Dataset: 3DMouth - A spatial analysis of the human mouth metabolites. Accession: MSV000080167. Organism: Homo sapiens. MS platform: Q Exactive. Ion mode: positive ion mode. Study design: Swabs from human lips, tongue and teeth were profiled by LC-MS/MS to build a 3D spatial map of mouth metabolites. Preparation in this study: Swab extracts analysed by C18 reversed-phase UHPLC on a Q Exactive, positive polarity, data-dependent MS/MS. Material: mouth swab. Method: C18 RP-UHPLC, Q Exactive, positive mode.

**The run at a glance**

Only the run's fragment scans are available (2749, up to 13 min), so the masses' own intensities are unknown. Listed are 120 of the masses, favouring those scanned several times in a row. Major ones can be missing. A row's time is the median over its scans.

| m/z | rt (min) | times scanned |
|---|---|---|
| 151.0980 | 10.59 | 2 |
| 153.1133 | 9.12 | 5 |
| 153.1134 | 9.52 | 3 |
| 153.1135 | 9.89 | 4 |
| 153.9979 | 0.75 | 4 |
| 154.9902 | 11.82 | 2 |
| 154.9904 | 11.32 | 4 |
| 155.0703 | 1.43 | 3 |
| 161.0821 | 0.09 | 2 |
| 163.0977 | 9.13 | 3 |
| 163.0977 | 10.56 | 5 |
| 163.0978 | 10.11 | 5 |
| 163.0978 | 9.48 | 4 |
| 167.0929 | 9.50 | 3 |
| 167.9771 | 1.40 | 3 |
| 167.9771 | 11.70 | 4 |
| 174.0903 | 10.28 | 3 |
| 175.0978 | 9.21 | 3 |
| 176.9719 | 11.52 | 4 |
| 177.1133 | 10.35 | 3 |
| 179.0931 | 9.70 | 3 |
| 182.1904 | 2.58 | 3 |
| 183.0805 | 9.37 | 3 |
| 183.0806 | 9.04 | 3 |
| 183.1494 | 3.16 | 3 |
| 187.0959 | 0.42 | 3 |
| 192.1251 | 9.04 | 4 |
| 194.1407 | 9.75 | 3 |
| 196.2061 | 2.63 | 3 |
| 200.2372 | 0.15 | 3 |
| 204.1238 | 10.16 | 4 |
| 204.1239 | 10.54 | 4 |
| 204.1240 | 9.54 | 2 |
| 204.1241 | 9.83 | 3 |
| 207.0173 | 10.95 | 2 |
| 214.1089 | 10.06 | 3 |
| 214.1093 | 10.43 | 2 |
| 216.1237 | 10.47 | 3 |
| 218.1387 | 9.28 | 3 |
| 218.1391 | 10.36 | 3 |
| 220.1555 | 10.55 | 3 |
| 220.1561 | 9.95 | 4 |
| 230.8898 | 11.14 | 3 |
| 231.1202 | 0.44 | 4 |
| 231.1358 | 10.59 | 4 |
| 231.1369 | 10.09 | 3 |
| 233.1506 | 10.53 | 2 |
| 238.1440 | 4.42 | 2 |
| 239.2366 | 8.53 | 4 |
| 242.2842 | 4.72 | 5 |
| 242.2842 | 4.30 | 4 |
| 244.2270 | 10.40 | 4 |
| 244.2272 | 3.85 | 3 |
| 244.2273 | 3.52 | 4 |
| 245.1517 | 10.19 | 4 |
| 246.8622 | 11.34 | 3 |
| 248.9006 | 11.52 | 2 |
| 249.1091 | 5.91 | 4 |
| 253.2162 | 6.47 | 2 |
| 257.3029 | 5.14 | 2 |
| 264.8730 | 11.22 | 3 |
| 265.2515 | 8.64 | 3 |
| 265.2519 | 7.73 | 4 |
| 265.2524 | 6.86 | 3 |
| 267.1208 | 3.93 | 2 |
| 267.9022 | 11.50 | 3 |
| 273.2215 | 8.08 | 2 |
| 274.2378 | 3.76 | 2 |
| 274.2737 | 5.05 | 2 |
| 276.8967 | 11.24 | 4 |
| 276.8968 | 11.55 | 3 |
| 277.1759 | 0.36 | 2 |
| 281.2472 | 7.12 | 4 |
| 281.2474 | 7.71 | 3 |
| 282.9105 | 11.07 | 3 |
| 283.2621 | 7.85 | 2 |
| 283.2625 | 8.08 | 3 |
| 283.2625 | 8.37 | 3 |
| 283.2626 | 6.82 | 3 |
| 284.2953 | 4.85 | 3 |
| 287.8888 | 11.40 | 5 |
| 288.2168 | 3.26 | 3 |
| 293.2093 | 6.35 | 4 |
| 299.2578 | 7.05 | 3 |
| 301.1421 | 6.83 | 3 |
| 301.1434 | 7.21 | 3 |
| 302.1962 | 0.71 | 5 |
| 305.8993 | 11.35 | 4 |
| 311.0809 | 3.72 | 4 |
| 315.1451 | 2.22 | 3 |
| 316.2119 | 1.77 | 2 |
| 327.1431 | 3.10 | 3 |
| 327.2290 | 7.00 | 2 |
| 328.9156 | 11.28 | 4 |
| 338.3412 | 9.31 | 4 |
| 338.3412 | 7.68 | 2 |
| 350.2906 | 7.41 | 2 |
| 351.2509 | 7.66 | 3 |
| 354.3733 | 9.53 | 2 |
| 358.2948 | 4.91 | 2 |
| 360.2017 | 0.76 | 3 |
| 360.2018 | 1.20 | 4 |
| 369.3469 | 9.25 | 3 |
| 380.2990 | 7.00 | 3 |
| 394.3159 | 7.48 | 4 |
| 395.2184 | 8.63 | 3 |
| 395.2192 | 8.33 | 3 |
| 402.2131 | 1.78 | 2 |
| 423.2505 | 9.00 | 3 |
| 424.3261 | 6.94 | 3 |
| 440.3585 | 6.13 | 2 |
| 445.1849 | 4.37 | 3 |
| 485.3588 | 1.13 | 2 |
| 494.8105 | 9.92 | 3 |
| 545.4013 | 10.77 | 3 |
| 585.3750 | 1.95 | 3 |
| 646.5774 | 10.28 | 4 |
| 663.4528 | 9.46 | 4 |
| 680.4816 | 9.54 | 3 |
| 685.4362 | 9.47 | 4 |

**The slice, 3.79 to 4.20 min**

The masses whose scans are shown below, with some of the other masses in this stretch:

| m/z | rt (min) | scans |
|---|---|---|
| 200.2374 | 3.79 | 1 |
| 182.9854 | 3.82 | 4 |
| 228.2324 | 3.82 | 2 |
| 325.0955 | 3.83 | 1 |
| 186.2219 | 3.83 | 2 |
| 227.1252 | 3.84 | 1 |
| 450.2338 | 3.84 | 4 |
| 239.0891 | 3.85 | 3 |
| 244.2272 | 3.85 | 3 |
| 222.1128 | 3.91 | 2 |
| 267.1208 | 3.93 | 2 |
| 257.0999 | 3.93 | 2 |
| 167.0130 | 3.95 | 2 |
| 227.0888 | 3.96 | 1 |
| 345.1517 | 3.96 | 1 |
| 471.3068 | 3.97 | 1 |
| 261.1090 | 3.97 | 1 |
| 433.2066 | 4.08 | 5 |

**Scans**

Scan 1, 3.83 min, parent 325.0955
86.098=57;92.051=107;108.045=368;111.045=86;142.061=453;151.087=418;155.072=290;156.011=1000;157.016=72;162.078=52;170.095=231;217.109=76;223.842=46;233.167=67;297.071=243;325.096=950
Ion C13H17N4O4S+, likely [M+H]+ of C13H16N4O4S; structure open. Class: Benzene and substituted derivatives.
Chance of each structure for C13H16N4O4S [M+H]+: CCOc1nc(NS(=O)(=O)c2ccc(N)cc2)cc(OC)n1 (in silico) (0.09); CCOc1cc(NS(=O)(=O)c2ccc(N)cc2)nc(OC)n1 (in silico) (0.05); CCOc1cc(OC)nc(NS(=O)(=O)c2ccc(N)cc2)n1 (in silico) (0.03); not listed (0.83)
Assigned peaks: 325.096: C13H17N4O4S+ precursor; 217.109: C11H13N4O+; 162.078: C6H12NO4+; 156.011: C6H6NO2S+; 155.072: C8H11O3+; 151.087: C8H11N2O+; 142.061: C5H8N3O2+; 111.045: C6H7O2+; 108.045: C6H6NO+; 92.051: C6H6N+; 86.098: C5H12N+

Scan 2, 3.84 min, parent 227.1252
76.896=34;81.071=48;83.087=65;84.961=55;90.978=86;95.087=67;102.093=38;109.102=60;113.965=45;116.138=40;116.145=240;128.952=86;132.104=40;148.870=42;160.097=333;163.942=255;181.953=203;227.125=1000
Likely inorganic or metal-containing ion. This scan alone may not settle the call.

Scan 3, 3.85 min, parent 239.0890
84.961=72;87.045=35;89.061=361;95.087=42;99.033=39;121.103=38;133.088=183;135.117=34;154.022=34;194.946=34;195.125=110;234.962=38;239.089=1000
[M+Na]+ of C10H16O5; best candidate, uncertain: Lactone G (AA-DEG), O=C1CCCCC(=O)OCCOCCO1. This ion alone may not settle the call.
Assigned peaks: 239.089: C10H16NaO5+ precursor; 133.088: C6H13O3+; 121.103: C9H13+; 95.087: C7H11+; 89.061: C4H9O2+; 87.045: C4H7O2+

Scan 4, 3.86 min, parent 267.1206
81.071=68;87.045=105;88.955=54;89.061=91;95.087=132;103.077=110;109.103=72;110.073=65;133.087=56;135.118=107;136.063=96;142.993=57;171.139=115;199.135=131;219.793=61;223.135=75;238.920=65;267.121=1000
Ion formula probably C12H20NaO5+. This spectrum alone may not be enough to confirm it.
Assigned peaks: 267.121: C12H20NaO5+ precursor; 199.135: C11H19O3+; 171.139: C10H19O2+; 135.118: C10H15+; 133.087: C6H13O3+; 109.103: C8H13+; 103.077: C5H11O2+; 95.087: C7H11+; 89.061: C4H9O2+; 87.045: C4H7O2+; 81.071: C6H9+

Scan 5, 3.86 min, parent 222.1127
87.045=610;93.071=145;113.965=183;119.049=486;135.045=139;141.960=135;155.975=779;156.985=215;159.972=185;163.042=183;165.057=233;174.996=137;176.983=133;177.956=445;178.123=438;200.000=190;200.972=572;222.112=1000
The ion is C12H16NO3+.

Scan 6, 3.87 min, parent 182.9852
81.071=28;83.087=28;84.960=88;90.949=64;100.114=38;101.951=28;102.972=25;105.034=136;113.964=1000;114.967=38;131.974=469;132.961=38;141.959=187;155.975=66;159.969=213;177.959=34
Likely inorganic or metal-containing ion.

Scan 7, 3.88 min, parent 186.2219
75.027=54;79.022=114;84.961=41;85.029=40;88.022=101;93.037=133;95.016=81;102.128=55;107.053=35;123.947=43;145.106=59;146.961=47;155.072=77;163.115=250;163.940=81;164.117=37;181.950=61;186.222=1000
Ion formula probably C12H28N+. May be an in-source fragment.

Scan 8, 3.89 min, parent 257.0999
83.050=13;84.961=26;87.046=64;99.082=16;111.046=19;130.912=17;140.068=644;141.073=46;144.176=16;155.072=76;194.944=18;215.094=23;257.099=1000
The ion is C10H18NaO6+. This ion alone may not settle the call.

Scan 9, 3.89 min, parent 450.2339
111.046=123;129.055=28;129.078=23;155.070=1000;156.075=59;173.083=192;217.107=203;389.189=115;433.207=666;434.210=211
[M+NH4]+ of C20H32O10, probably 1,4,7,14,17,20-hexaoxacyclohexacosane-8,13,21,26-tetrone, O=C1CCCCC(=O)OCCOCCOC(=O)CCCCC(=O)OCCOCCO1. Class: Carboxylic acids and derivatives.
Chance of each structure for C20H32O10 [M+NH4]+: 1,4,7,14,17,20-hexaoxacyclohexacosane-8,13,21,26-tetrone, O=C1CCCCC(=O)OCCOCCOC(=O)CCCCC(=O)OCCOCCO1 (0.73); not listed (0.27)
Assigned peaks: 433.207: C20H33O10+; 217.107: C10H17O5+; 155.070: C8H11O3+; 111.046: C6H7O2+

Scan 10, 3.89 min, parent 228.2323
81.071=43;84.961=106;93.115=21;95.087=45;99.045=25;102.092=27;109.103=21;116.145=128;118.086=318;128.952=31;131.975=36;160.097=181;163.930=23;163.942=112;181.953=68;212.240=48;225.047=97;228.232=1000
Ion formula probably C14H30NO+.

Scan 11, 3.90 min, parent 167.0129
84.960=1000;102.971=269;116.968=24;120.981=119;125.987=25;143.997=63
Likely inorganic or metal-containing ion.

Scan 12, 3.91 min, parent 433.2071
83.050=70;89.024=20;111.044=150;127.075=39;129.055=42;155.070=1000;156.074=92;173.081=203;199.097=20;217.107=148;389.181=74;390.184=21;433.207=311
[M+H]+ of C20H32O10; best candidate, uncertain: 1,4,7,14,17,20-hexaoxacyclohexacosane-8,13,21,26-tetrone, O=C1CCCCC(=O)OCCOCCOC(=O)CCCCC(=O)OCCOCCO1. Class: Carboxylic acids and derivatives.
Chance of each structure for C20H32O10 [M+H]+: 1,4,7,14,17,20-hexaoxacyclohexacosane-8,13,21,26-tetrone, O=C1CCCCC(=O)OCCOCCOC(=O)CCCCC(=O)OCCOCCO1 (0.67); not listed (0.33)
Assigned peaks: 433.207: C20H33O10+ precursor; 389.181: C18H29O9+; 217.107: C10H17O5+; 173.081: C8H13O4+; 155.070: C8H11O3+; 129.055: C6H9O3+; 111.044: C6H7O2+; 83.050: C5H7O+

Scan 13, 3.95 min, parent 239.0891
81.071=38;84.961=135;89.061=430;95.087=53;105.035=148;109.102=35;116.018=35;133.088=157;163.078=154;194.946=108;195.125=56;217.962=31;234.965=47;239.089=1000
[M+Na]+ of C10H16O5; best candidate, uncertain: Lactone G (AA-DEG), O=C1CCCCC(=O)OCCOCCO1. This ion alone may not settle the call.
Assigned peaks: 239.089: C10H16NaO5+ precursor; 133.088: C6H13O3+; 109.102: C8H13+; 105.035: C7H5O+; 95.087: C7H11+; 89.061: C4H9O2+; 81.071: C6H9+

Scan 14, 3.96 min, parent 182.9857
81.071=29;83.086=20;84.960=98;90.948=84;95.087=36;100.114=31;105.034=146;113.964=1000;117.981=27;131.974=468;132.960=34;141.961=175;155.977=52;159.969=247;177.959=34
Likely inorganic or metal-containing ion.

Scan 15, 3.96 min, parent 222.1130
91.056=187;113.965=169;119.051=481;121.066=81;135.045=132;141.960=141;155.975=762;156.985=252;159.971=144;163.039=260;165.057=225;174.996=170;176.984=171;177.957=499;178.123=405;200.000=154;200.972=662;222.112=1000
The ion is C12H16NO3+. Some main peaks are unassigned, so the spectrum may be mixed.

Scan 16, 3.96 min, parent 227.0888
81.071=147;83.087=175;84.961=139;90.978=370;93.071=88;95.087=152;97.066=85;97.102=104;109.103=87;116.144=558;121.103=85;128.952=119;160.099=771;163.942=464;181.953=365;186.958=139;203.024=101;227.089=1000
By mass alone: 109.103 C8H13+, 97.102 C7H13+, 95.087 C7H11+, 83.087 C6H11+, 81.071 C6H9+.

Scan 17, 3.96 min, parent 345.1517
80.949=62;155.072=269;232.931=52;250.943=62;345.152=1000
Ion formula probably C16H25O8+. This scan alone may not settle the call.
Assigned peaks: 345.152: C16H25O8+ precursor; 155.072: C8H11O3+

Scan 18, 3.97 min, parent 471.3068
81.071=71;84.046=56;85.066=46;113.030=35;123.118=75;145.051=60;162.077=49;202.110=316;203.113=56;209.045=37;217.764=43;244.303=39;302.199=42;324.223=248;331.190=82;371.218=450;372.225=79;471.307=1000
Ion formula probably C24H43N2O7+.
Assigned peaks: 471.307: C24H43N2O7+ precursor; 371.218: C18H31N2O6+; 331.190: C15H27N2O6+; 302.199: C15H28NO5+; 209.045: C10H9O5+; 162.077: C6H12NO4+; 145.051: C6H9O4+; 123.118: C9H15+; 85.066: C5H9O+; 84.046: C4H6NO+; 81.071: C6H9+

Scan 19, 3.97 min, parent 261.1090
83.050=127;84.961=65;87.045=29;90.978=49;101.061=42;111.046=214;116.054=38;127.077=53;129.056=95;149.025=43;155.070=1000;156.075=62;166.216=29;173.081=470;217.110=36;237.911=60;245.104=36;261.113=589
Ion formula probably C15H17O4+.
Assigned peaks: 261.113: C15H17O4+ precursor; 173.081: C8H13O4+; 155.070: C8H11O3+; 149.025: C8H5O3+; 129.056: C6H9O3+; 127.077: C7H11O2+; 111.046: C6H7O2+; 101.061: C5H9O2+; 83.050: C5H7O+

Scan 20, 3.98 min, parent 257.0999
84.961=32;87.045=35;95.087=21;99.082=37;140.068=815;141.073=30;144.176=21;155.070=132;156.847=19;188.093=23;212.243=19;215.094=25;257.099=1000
The ion is C10H18NaO6+. This ion alone may not settle the call.

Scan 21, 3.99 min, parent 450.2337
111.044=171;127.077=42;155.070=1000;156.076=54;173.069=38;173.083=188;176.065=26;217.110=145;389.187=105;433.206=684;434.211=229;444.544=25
[M+NH4]+ of C20H32O10, probably 1,4,7,14,17,20-hexaoxacyclohexacosane-8,13,21,26-tetrone, O=C1CCCCC(=O)OCCOCCOC(=O)CCCCC(=O)OCCOCCO1. Class: Carboxylic acids and derivatives.
Chance of each structure for C20H32O10 [M+NH4]+: 1,4,7,14,17,20-hexaoxacyclohexacosane-8,13,21,26-tetrone, O=C1CCCCC(=O)OCCOCCOC(=O)CCCCC(=O)OCCOCCO1 (0.73); not listed (0.27)
Assigned peaks: 433.206: C20H33O10+; 155.070: C8H11O3+; 127.077: C7H11O2+; 111.044: C6H7O2+

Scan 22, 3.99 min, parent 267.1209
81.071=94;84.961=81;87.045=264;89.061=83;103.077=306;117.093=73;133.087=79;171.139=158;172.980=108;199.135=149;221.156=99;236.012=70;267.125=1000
By mass alone: 89.061 C4H9O2+, 87.045 C4H7O2+, 81.071 C6H9+. Commonly read as 89.061 (polyethylene glycol unit), though other structures fit. Formula candidates: C14H19O5+, score 0.27.

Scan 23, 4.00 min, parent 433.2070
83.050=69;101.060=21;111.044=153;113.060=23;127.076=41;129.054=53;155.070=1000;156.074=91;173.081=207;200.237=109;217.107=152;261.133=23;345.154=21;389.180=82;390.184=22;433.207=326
[M+H]+ of C20H32O10; best candidate, uncertain: 1,4,7,14,17,20-hexaoxacyclohexacosane-8,13,21,26-tetrone, O=C1CCCCC(=O)OCCOCCOC(=O)CCCCC(=O)OCCOCCO1. Class: Carboxylic acids and derivatives.
Chance of each structure for C20H32O10 [M+H]+: 1,4,7,14,17,20-hexaoxacyclohexacosane-8,13,21,26-tetrone, O=C1CCCCC(=O)OCCOCCOC(=O)CCCCC(=O)OCCOCCO1 (0.67); not listed (0.33)
Assigned peaks: 433.207: C20H33O10+ precursor; 389.180: C18H29O9+; 217.107: C10H17O5+; 173.081: C8H13O4+; 155.070: C8H11O3+; 129.054: C6H9O3+; 127.076: C7H11O2+; 111.044: C6H7O2+; 83.050: C5H7O+

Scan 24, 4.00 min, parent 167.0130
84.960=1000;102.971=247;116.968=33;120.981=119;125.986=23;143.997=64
Likely inorganic or metal-containing ion.

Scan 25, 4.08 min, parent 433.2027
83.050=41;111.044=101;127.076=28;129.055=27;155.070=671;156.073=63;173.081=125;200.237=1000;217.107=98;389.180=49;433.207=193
Ion formula probably C20H33O10+.

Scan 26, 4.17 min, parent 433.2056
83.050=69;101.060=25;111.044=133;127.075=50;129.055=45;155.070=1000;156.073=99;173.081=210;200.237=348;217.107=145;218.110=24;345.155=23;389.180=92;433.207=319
[M+H]+ of C20H32O10; best candidate, uncertain: 1,4,7,14,17,20-hexaoxacyclohexacosane-8,13,21,26-tetrone, O=C1CCCCC(=O)OCCOCCOC(=O)CCCCC(=O)OCCOCCO1. Class: Carboxylic acids and derivatives.
Chance of each structure for C20H32O10 [M+H]+: 1,4,7,14,17,20-hexaoxacyclohexacosane-8,13,21,26-tetrone, O=C1CCCCC(=O)OCCOCCOC(=O)CCCCC(=O)OCCOCCO1 (0.66); not listed (0.34)
Assigned peaks: 433.207: C20H33O10+ precursor; 389.180: C18H29O9+; 217.107: C10H17O5+; 173.081: C8H13O4+; 155.070: C8H11O3+; 129.055: C6H9O3+; 127.075: C7H11O2+; 111.044: C6H7O2+; 83.050: C5H7O+

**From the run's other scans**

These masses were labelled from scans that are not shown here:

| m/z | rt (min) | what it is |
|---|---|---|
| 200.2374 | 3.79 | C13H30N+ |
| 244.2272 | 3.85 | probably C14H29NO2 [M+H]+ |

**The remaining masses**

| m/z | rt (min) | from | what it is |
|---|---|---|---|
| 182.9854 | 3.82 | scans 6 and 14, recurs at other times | probably an inorganic or metal-containing ion (perhaps background, or a peak's tail) |
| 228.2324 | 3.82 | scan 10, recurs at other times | tentatively C14H30NO+ (perhaps background, or a peak's tail) |
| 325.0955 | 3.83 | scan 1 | probably C13H16N4O4S [M+H]+ |
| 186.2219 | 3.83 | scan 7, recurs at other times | tentatively C12H28N+ (perhaps background, or a peak's tail) |
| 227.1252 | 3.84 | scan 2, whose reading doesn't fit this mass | unknown |
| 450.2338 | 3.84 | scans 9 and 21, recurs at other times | likely 1,4,7,14,17,20-hexaoxacyclohexacosane-8,13,21,26-tetrone, C20H32O10 [M+NH4]+, usually a lab contaminant (perhaps background, or a peak's tail) |
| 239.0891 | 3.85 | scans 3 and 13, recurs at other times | tentatively Lactone G (AA-DEG), C10H16O5 [M+Na]+, usually a lab contaminant (perhaps background, or a peak's tail) |
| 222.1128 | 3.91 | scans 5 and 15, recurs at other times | probably C12H16NO3+ (perhaps background, or a peak's tail) |
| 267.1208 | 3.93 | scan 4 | tentatively C12H20NaO5+ |
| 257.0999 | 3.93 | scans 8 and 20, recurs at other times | probably C10H18NaO6+ (perhaps background, or a peak's tail) |
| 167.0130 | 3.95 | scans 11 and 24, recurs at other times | probably an inorganic or metal-containing ion (perhaps background, or a peak's tail) |
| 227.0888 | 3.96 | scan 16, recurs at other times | unknown (perhaps background, or a peak's tail) |
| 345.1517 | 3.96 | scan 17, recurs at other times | tentatively C16H25O8+ (perhaps background, or a peak's tail) |
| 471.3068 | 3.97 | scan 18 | tentatively C24H43N2O7+ |
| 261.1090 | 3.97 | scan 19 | tentatively C15H17O4+ |
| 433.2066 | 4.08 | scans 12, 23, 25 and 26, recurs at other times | tentatively 1,4,7,14,17,20-hexaoxacyclohexacosane-8,13,21,26-tetrone, C20H32O10 [M+H]+, usually a lab contaminant (perhaps background, or a peak's tail) |